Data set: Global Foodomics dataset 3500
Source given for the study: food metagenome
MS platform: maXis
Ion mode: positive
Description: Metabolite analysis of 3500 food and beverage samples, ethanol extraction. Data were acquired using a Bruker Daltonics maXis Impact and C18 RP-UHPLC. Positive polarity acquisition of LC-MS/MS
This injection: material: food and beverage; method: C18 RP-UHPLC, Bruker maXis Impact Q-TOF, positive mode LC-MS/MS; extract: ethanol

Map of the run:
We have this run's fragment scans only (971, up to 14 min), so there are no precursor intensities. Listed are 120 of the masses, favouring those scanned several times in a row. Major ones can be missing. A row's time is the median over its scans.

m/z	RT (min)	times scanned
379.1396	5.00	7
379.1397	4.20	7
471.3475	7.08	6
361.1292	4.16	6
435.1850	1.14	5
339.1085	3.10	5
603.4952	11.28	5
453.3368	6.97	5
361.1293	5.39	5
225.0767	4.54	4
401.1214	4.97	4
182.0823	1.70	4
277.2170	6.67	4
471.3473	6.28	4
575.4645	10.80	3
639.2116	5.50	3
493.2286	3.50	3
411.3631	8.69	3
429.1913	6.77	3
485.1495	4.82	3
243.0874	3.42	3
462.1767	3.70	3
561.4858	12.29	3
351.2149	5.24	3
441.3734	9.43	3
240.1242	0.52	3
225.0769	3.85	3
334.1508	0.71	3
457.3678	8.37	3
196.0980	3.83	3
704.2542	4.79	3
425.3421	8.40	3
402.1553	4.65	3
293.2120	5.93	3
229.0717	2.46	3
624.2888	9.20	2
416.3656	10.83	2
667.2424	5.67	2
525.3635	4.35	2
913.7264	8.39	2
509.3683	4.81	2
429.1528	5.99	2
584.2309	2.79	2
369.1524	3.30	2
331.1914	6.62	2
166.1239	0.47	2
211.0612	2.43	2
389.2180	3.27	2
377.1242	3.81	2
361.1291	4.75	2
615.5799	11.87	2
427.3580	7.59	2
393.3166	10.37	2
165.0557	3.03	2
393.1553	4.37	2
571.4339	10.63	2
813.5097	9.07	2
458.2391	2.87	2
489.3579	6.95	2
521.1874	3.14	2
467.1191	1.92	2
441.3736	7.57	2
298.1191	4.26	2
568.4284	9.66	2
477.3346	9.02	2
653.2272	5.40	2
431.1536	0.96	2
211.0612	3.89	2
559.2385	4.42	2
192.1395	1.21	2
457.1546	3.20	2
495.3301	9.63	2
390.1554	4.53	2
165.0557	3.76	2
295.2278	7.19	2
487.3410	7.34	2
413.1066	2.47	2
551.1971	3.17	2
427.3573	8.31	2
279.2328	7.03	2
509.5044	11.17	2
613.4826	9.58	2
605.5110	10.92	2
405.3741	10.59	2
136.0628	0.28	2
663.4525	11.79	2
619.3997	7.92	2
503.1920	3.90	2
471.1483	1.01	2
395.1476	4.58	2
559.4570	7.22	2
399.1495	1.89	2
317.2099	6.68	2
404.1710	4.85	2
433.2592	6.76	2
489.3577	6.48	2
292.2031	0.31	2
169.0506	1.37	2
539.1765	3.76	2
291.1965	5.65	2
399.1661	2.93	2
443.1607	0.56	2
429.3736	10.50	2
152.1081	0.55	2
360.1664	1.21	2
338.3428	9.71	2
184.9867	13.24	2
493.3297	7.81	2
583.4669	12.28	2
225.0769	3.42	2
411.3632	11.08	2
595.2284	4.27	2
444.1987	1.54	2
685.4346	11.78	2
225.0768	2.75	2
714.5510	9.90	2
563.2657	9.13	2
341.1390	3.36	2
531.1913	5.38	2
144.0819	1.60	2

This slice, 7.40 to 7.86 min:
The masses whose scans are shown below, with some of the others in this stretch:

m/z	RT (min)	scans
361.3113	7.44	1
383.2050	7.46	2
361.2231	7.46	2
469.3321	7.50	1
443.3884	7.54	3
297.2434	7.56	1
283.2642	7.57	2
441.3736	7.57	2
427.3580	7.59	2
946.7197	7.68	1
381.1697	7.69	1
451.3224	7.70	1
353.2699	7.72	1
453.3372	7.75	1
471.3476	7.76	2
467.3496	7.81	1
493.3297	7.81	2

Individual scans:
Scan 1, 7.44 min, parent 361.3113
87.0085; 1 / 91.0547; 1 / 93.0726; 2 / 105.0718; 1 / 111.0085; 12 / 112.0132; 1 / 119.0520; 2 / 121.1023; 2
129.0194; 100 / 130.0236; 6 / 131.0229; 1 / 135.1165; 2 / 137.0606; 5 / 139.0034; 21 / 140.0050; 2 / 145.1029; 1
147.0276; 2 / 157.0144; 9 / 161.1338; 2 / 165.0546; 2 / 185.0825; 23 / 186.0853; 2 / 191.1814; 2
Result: Small ions: 129.0194 C5H5O4+, 111.0085 C5H3O3+. Formula: undetermined. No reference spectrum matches.

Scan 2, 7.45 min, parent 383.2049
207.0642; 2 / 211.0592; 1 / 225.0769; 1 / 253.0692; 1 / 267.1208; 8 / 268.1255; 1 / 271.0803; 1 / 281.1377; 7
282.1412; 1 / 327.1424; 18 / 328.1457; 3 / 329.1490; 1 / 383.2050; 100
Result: [M+Na]+ of C18H32O7, probably Tributyl citrate, CCCCOC(=O)CC(O)(CC(=O)OCCCC)C(=O)OCCCC. (p = 0.87).
Peak formulas, by exact mass:
  207.0642 C9H12NaO4+
  211.0592 C8H12NaO5+
  253.0692 C10H14NaO6+
  267.1208 C12H20NaO5+
  271.0803 C10H16NaO7+
  281.1377 C13H22NaO5+
  327.1424 C14H24NaO7+
  383.2050 C18H32NaO7+ precursor
Structure candidates for C18H32O7 [M+Na]+, most likely first:
  Tributyl citrate, CCCCOC(=O)CC(O)(CC(=O)OCCCC)C(=O)OCCCC, p=87%
  tris(2-methylpropyl) 2-hydroxypropane-1,2,3-tricarboxylate, CC(C)COC(=O)CC(O)(CC(=O)OCC(C)C)C(=O)OCC(C)C, p=6%
  something else, p=7%

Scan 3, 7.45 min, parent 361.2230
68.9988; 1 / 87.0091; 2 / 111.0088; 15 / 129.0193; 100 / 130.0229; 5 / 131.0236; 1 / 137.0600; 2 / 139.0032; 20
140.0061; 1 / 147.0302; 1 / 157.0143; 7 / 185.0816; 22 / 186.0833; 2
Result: Elutes with scan 2, and together they fit one molecule, C18H32O7, as [M+Na]+ there and [M+H]+ here. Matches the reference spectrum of Tributyl citrate. Formula C18H32O7, ion [M+H]+, structure CCCCOC(=O)CC(O)(CC(=O)OCCCC)C(=O)OCCCC.
Peak formulas, by exact mass:
  111.0088 C5H3O3+
  129.0193 C5H5O4+
  157.0143 C6H5O5+
  185.0816 C9H13O4+

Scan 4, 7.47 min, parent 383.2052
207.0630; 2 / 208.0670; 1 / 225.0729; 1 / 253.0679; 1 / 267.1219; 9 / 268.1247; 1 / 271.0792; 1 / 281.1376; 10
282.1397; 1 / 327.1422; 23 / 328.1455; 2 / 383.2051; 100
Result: [M+Na]+ of C18H32O7, probably Tributyl citrate, CCCCOC(=O)CC(O)(CC(=O)OCCCC)C(=O)OCCCC. (p = 0.87).
Peak formulas, by exact mass:
  207.0630 C9H12NaO4+
  267.1219 C12H20NaO5+
  271.0792 C10H16NaO7+
  281.1376 C13H22NaO5+
  327.1422 C14H24NaO7+
  383.2051 C18H32NaO7+ precursor
Structure candidates for C18H32O7 [M+Na]+, most likely first:
  Tributyl citrate, CCCCOC(=O)CC(O)(CC(=O)OCCCC)C(=O)OCCCC, p=87%
  tris(2-methylpropyl) 2-hydroxypropane-1,2,3-tricarboxylate, CC(C)COC(=O)CC(O)(CC(=O)OCC(C)C)C(=O)OCC(C)C, p=6%
  something else, p=7%

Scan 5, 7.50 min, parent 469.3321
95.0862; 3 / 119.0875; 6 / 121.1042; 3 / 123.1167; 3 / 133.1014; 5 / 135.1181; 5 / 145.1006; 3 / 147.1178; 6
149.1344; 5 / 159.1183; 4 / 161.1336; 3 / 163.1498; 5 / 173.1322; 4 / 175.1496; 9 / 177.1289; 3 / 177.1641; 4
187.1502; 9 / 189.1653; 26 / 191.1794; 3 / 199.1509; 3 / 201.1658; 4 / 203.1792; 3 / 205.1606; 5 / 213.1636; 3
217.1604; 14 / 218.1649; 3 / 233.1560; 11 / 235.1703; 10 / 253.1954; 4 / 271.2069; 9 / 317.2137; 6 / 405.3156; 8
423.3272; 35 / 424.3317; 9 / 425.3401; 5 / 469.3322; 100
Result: Ion formula C30H45O4+; adduct and structure open. (p = 1.00).
Peak formulas, by exact mass:
  95.0862 C7H11+
  123.1167 C9H15+
  133.1014 C10H13+
  135.1181 C10H15+
  147.1178 C11H15+
  149.1344 C11H17+
  159.1183 C12H15+
  161.1336 C12H17+
  163.1498 C12H19+
  175.1496 C13H19+
  177.1289 C12H17O+
  177.1641 C13H21+
  187.1502 C14H19+
  189.1653 C14H21+
  201.1658 C15H21+
  205.1606 C14H21O+
  217.1604 C15H21O+
  233.1560 C15H21O2+
  235.1703 C15H23O2+
  253.1954 C19H25+
  271.2069 C19H27O+
  317.2137 C20H29O3+
  423.3272 C29H43O2+
  469.3322 C30H45O4+ precursor

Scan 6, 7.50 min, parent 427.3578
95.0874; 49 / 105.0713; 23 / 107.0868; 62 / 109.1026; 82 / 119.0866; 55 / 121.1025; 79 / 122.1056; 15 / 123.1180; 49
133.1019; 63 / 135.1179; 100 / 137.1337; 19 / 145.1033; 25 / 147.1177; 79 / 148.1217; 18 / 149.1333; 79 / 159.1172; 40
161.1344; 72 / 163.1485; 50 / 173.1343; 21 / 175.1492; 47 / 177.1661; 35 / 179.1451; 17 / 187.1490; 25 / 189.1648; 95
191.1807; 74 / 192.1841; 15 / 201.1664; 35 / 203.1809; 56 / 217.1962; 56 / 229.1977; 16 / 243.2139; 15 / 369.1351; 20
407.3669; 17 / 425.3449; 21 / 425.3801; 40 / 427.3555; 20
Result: Ion C29H47O2+, likely [M+H]+ of C29H46O2; structure open. (p = 0.75).
Peak formulas, by exact mass:
  105.0713 C8H9+
  107.0868 C8H11+
  109.1026 C8H13+
  119.0866 C9H11+
  121.1025 C9H13+
  123.1180 C9H15+
  133.1019 C10H13+
  135.1179 C10H15+
  137.1337 C10H17+
  147.1177 C11H15+
  149.1333 C11H17+
  159.1172 C12H15+
  161.1344 C12H17+
  163.1485 C12H19+
  173.1343 C13H17+
  175.1492 C13H19+
  179.1451 C12H19O+
  187.1490 C14H19+
  189.1648 C14H21+
  191.1807 C14H23+
  203.1809 C15H23+
  217.1962 C16H25+
  229.1977 C17H25+
  427.3555 C29H47O2+ precursor

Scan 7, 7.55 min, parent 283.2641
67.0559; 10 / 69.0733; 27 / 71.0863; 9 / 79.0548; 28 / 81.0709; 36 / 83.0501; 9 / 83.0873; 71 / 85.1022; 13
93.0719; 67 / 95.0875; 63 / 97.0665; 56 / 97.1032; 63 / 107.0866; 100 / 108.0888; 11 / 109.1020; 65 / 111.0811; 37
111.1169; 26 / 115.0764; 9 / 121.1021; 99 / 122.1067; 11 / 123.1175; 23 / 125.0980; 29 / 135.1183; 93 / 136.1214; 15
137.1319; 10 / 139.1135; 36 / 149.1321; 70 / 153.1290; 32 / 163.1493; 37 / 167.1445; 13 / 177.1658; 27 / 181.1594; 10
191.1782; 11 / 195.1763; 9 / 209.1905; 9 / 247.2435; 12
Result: Ion C18H35O2+, likely [M+H]+ of C18H34O2; structure open. (p = 0.86).
Peak formulas, by exact mass:
  71.0863 C5H11+
  79.0548 C6H7+
  81.0709 C6H9+
  83.0501 C5H7O+
  85.1022 C6H13+
  107.0866 C8H11+
  109.1020 C8H13+
  111.0811 C7H11O+
  111.1169 C8H15+
  115.0764 C6H11O2+
  121.1021 C9H13+
  123.1175 C9H15+
  135.1183 C10H15+
  139.1135 C9H15O+
  153.1290 C10H17O+
  167.1445 C11H19O+
  181.1594 C12H21O+
  195.1763 C13H23O+
  209.1905 C14H25O+
  247.2435 C18H31+

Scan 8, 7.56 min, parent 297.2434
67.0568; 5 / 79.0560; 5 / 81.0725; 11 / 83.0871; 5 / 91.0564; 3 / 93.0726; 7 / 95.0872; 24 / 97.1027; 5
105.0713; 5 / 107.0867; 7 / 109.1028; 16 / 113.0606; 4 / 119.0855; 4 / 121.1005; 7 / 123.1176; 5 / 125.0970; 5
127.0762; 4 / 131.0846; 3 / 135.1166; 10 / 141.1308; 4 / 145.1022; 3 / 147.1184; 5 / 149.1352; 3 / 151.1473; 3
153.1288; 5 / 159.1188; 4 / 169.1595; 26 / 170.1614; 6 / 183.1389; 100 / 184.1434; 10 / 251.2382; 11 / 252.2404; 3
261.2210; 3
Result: Ion formula C18H33O3+; adduct and structure open. This scan alone may not settle the call. (p = 0.98).
Peak formulas, by exact mass:
  97.1027 C7H13+
  105.0713 C8H9+
  107.0867 C8H11+
  109.1028 C8H13+
  113.0606 C6H9O2+
  123.1176 C9H15+
  125.0970 C8H13O+
  147.1184 C11H15+
  153.1288 C10H17O+
  169.1595 C11H21O+
  183.1389 C11H19O2+
  251.2382 C17H31O+

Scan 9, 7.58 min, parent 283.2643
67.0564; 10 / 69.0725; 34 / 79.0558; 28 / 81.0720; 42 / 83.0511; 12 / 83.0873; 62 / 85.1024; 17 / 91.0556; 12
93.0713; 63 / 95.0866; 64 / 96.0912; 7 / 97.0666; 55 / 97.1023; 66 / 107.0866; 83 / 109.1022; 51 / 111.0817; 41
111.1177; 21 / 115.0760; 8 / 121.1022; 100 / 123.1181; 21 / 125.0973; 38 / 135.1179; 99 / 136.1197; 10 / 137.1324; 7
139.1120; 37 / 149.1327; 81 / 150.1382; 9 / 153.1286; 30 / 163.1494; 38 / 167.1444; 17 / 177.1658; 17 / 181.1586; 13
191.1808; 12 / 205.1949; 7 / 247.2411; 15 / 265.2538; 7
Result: Ion C18H35O2+, likely [M+H]+ of C18H34O2; structure open. (p = 0.86). Class: Fatty Acyls.
Peak formulas, by exact mass:
  85.1024 C6H13+
  91.0556 C7H7+
  93.0713 C7H9+
  95.0866 C7H11+
  97.1023 C7H13+
  107.0866 C8H11+
  109.1022 C8H13+
  111.0817 C7H11O+
  111.1177 C8H15+
  115.0760 C6H11O2+
  121.1022 C9H13+
  123.1181 C9H15+
  125.0973 C8H13O+
  135.1179 C10H15+
  137.1324 C10H17+
  139.1120 C9H15O+
  149.1327 C11H17+
  153.1286 C10H17O+
  167.1444 C11H19O+
  265.2538 C18H33O+

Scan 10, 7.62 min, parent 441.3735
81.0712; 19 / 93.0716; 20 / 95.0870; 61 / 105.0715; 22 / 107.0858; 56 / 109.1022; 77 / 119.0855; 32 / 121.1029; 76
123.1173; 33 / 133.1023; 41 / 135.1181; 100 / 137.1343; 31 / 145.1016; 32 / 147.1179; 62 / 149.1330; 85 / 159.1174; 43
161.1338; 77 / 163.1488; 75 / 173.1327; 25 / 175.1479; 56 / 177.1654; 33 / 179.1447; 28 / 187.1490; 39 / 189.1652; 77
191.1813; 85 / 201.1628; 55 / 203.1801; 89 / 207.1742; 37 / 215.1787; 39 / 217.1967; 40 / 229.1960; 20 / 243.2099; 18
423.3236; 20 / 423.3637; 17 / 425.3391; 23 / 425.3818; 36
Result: Ion formula C30H49O2+; adduct and structure open. (p = 1.00). Class: Prenol lipids.
Peak formulas, by exact mass:
  81.0712 C6H9+
  95.0870 C7H11+
  105.0715 C8H9+
  107.0858 C8H11+
  109.1022 C8H13+
  119.0855 C9H11+
  121.1029 C9H13+
  123.1173 C9H15+
  133.1023 C10H13+
  135.1181 C10H15+
  137.1343 C10H17+
  145.1016 C11H13+
  147.1179 C11H15+
  149.1330 C11H17+
  159.1174 C12H15+
  161.1338 C12H17+
  163.1488 C12H19+
  173.1327 C13H17+
  177.1654 C13H21+
  179.1447 C12H19O+
  187.1490 C14H19+
  189.1652 C14H21+
  191.1813 C14H23+
  203.1801 C15H23+
  217.1967 C16H25+
  229.1960 C17H25+
  423.3637 C30H47O+

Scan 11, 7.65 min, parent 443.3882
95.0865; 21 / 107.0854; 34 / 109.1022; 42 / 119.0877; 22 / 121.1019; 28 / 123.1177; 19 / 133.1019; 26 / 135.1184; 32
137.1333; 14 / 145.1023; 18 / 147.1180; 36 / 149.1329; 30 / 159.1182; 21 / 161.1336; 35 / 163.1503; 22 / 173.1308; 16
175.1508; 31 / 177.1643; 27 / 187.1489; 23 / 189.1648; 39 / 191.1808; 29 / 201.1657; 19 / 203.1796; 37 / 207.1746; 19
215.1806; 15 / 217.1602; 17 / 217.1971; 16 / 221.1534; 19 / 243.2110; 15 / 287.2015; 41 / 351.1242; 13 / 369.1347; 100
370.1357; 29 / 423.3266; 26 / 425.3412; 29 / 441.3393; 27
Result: Ion formula C30H51O2+; adduct and structure open. (p = 0.99).
Peak formulas, by exact mass:
  95.0865 C7H11+
  107.0854 C8H11+
  109.1022 C8H13+
  121.1019 C9H13+
  123.1177 C9H15+
  133.1019 C10H13+
  135.1184 C10H15+
  137.1333 C10H17+
  145.1023 C11H13+
  147.1180 C11H15+
  149.1329 C11H17+
  159.1182 C12H15+
  161.1336 C12H17+
  177.1643 C13H21+
  187.1489 C14H19+
  189.1648 C14H21+
  191.1808 C14H23+
  201.1657 C15H21+
  207.1746 C14H23O+
  215.1806 C16H23+
  217.1602 C15H21O+
  217.1971 C16H25+
  287.2015 C19H27O2+
Structure candidates, most likely first:
  Betulin, C=C(C)C1CCC2(CO)CCC3(C)C(CCC4C5(C)CCC(O)C(C)(C)C5CCC43C)C12 as [M+H]+, p=11%
  Protopanaxadiol, CC(C)=CCCC(C)(O)C1CCC2(C)C1C(O)CC1C3(C)CCC(O)C(C)(C)C3CCC12C as [M+H-H2O]+, p=6%
  Uvaol, CC1CCC2(CO)CCC3(C)C(=CCC4C5(C)CCC(O)C(C)(C)C5CCC43C)C2C1C as [M+H]+, p=5%
  something else, p=78%

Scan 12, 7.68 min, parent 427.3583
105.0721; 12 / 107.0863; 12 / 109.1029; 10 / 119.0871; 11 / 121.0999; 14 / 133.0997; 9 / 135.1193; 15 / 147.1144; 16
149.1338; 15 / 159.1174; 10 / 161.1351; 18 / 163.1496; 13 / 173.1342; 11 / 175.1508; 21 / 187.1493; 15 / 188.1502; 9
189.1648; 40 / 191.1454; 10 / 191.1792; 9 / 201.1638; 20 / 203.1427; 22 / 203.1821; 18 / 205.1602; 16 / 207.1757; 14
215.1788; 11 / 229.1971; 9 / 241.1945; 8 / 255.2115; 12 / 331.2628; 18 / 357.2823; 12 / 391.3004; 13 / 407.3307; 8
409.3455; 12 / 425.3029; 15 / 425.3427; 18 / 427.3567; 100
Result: Small ions: 173.1342 C13H17+, 163.1496 C12H19+, 159.1174 C12H15+, 149.1338 C11H17+, 119.0871 C9H11+, 107.0863 C8H11+. Formula: undetermined. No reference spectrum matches.

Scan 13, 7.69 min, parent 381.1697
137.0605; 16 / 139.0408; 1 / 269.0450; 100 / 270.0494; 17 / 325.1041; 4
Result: [M+H]+ of C23H24O5; a weak lead is 8-Desoxygartanin, CC(C)=CCc1c(O)c(CC=C(C)C)c2oc3c(O)cccc3c(=O)c2c1O or something close to it. (p = 0.65).
Peak formulas, by exact mass:
  137.0605 C8H9O2+
  269.0450 C15H9O5+
Structure candidates for C23H24O5 [M+H]+, most likely first:
  8-Desoxygartanin, CC(C)=CCc1c(O)c(CC=C(C)C)c2oc3c(O)cccc3c(=O)c2c1O, p=38%
  1,3,8-trihydroxy-2,4-bis(3-methylbut-2-enyl)xanthen-9-one, CC(C)=CCc1c(O)c(CC=C(C)C)c2oc3cccc(O)c3c(=O)c2c1O, p=13%
  1,3,6-trihydroxy-2,5-bis(3-methylbut-2-enyl)xanthen-9-one, CC(C)=CCc1c(O)cc2oc3c(CC=C(C)C)c(O)ccc3c(=O)c2c1O, p=5%
  something else, p=44%

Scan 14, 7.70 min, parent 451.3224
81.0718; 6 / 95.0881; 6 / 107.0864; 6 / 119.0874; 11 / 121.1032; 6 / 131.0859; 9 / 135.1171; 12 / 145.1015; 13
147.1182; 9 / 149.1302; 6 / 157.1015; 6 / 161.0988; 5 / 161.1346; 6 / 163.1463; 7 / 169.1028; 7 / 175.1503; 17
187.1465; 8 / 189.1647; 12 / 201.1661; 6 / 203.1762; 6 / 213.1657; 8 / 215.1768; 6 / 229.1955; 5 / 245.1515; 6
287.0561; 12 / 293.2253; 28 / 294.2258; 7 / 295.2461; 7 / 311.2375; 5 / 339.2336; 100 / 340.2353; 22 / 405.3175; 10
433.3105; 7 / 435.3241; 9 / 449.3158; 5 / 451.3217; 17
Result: Losses from the precursor: CH2O2 to 405.3175. Small ions: 169.1028 C13H13+, 157.1015 C12H13+, 147.1182 C11H15+, 145.1015 C11H13+, 135.1171 C10H15+, 131.0859 C10H11+, 107.0864 C8H11+. Formula: undetermined. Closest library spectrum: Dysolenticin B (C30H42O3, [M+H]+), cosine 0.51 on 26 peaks; too weak to name it.

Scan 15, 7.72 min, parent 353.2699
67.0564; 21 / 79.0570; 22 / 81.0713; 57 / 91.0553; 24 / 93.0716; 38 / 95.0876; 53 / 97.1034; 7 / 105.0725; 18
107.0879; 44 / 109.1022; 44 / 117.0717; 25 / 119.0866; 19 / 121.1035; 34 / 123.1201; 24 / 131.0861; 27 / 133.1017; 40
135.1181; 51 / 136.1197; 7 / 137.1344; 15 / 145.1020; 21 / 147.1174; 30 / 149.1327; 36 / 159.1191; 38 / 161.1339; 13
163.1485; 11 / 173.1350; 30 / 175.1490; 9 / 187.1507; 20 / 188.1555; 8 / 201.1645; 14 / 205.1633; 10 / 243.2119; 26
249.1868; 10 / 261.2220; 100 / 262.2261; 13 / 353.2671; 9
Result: Lipid MG 18:3 (C21H36O4, [M+H]+); chains and positions are not fixed. (p = 0.92).
Peak formulas, by exact mass:
  81.0713 C6H9+
  91.0553 C7H7+
  109.1022 C8H13+
  119.0866 C9H11+
  131.0861 C10H11+
  133.1017 C10H13+
  135.1181 C10H15+
  145.1020 C11H13+
  147.1174 C11H15+
  149.1327 C11H17+
  161.1339 C12H17+
  163.1485 C12H19+
  175.1490 C13H19+
  243.2119 C18H27+
  249.1868 C16H25O2+
  261.2220 C18H29O+
  353.2671 C21H37O4+ precursor

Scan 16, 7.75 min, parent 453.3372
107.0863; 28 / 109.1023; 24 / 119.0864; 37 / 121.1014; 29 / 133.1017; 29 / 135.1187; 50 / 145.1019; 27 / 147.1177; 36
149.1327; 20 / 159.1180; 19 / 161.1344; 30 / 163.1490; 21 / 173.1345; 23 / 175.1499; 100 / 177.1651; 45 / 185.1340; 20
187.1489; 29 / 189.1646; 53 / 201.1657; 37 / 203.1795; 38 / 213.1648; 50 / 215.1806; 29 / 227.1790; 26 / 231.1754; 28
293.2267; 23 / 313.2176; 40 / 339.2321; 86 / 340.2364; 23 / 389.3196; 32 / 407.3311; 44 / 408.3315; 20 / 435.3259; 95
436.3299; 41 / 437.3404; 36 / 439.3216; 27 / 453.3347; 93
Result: Small ions: 173.1345 C13H17+, 163.1490 C12H19+, 159.1180 C12H15+, 149.1327 C11H17+, 147.1177 C11H15+, 145.1019 C11H13+, 133.1017 C10H13+, 121.1014 C9H13+, 119.0864 C9H11+, 109.1023 C8H13+, 107.0863 C8H11+. Ranked ion formulas (unconfirmed): C23H50O6P+ 0.30. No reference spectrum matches.

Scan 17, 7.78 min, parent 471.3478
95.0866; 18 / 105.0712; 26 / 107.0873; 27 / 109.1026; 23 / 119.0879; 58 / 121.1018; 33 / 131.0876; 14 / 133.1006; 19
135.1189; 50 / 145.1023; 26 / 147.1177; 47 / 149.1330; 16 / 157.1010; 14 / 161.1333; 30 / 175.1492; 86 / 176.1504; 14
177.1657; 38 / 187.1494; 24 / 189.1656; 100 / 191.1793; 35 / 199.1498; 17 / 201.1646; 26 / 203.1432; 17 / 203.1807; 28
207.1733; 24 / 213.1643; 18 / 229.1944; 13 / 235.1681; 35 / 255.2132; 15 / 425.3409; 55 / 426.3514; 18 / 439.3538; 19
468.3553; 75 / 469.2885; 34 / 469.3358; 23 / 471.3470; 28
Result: [M+H]+ of C30H46O4, probably enoxolone, CC1(C(=O)O)CCC2(C)CCC3(C)C(=CC(=O)C4C5(C)CCC(O)C(C)(C)C5CCC43C)C2C1. (p = 0.82).
Peak formulas, by exact mass:
  95.0866 C7H11+
  105.0712 C8H9+
  109.1026 C8H13+
  121.1018 C9H13+
  145.1023 C11H13+
  147.1177 C11H15+
  149.1330 C11H17+
  161.1333 C12H17+
  175.1492 C13H19+
  177.1657 C13H21+
  187.1494 C14H19+
  189.1656 C14H21+
  199.1498 C15H19+
  201.1646 C15H21+
  203.1807 C15H23+
  213.1643 C16H21+
  255.2132 C19H27+
  426.3514 C29H46O2+•
  471.3470 C30H47O4+ precursor
Structure candidates for C30H46O4 [M+H]+, most likely first:
  enoxolone, CC1(C(=O)O)CCC2(C)CCC3(C)C(=CC(=O)C4C5(C)CCC(O)C(C)(C)C5CCC43C)C2C1, p=82%
  something else, p=18%

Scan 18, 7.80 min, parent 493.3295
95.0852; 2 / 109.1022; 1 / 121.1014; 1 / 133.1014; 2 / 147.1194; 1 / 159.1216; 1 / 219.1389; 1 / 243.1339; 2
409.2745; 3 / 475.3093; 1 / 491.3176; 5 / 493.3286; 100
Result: Appears at about the same time as scan 17, and together they fit one molecule, C30H46O4, as [M+H]+ there and [M+Na]+ here. From this scan alone: Small ions: 133.1014 C10H13+, 121.1014 C9H13+, 109.1022 C8H13+. Formula: undetermined. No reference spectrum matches.

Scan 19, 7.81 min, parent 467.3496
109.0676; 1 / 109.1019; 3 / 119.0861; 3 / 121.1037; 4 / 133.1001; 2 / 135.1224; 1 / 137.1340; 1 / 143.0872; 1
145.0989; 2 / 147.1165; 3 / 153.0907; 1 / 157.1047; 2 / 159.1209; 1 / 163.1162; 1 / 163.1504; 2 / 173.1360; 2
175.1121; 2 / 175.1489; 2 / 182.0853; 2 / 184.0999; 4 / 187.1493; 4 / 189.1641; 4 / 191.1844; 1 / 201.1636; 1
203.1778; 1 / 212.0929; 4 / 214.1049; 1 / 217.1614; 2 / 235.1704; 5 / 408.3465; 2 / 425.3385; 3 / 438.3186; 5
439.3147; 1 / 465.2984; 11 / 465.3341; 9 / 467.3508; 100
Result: Ion formula probably C26H47N2O5+. Another ion of the same compound would help confirm this.

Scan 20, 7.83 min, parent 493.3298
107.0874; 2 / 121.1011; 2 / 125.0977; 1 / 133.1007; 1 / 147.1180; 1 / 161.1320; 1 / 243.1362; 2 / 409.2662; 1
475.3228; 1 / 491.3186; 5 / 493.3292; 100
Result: Comes out with scan 17, and the two masses fit one molecule, C30H46O4, as [M+H]+ there and [M+Na]+ here. That would make the ion C30H46NaO4+.

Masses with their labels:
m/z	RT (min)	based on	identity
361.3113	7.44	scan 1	unassigned
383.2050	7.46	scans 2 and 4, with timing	probably [M+Na]+ of the molecule that gives 361.2231 (putatively Tributyl citrate), usually a lab contaminant
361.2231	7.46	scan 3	putatively Tributyl citrate, C18H32O7 [M+H]+, usually a lab contaminant
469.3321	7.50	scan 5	C30H45O4+
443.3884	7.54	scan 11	C30H51O2+
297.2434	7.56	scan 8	probably C18H33O3+
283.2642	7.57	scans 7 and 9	probably C18H34O2 [M+H]+
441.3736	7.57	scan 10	C30H49O2+
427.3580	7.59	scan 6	probably C29H46O2 [M+H]+
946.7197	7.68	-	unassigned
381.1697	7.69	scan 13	tentatively 8-Desoxygartanin or an isomer, C23H24O5 [M+H]+
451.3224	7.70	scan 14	unassigned
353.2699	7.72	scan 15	MG 18:3, C21H36O4 [M+H]+
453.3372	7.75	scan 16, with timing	probably [M+H-H2O]+ of the molecule that gives 471.3476 (likely enoxolone)
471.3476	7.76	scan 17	likely enoxolone, C30H46O4 [M+H]+
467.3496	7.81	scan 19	tentatively C26H47N2O5+
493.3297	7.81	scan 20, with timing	probably [M+Na]+ of the molecule that gives 471.3476 (likely enoxolone)

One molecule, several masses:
- At 7.46 min, 2 masses probably come from one molecule, putatively Tributyl citrate (C18H32O7), usually a lab contaminant: 361.2231 [M+H]+ and 383.2050 [M+Na]+.
- At 7.76 min, 3 masses probably come from one molecule, likely enoxolone (C30H46O4): 471.3476 [M+H]+, 493.3297 [M+Na]+ and 453.3372 [M+H-H2O]+.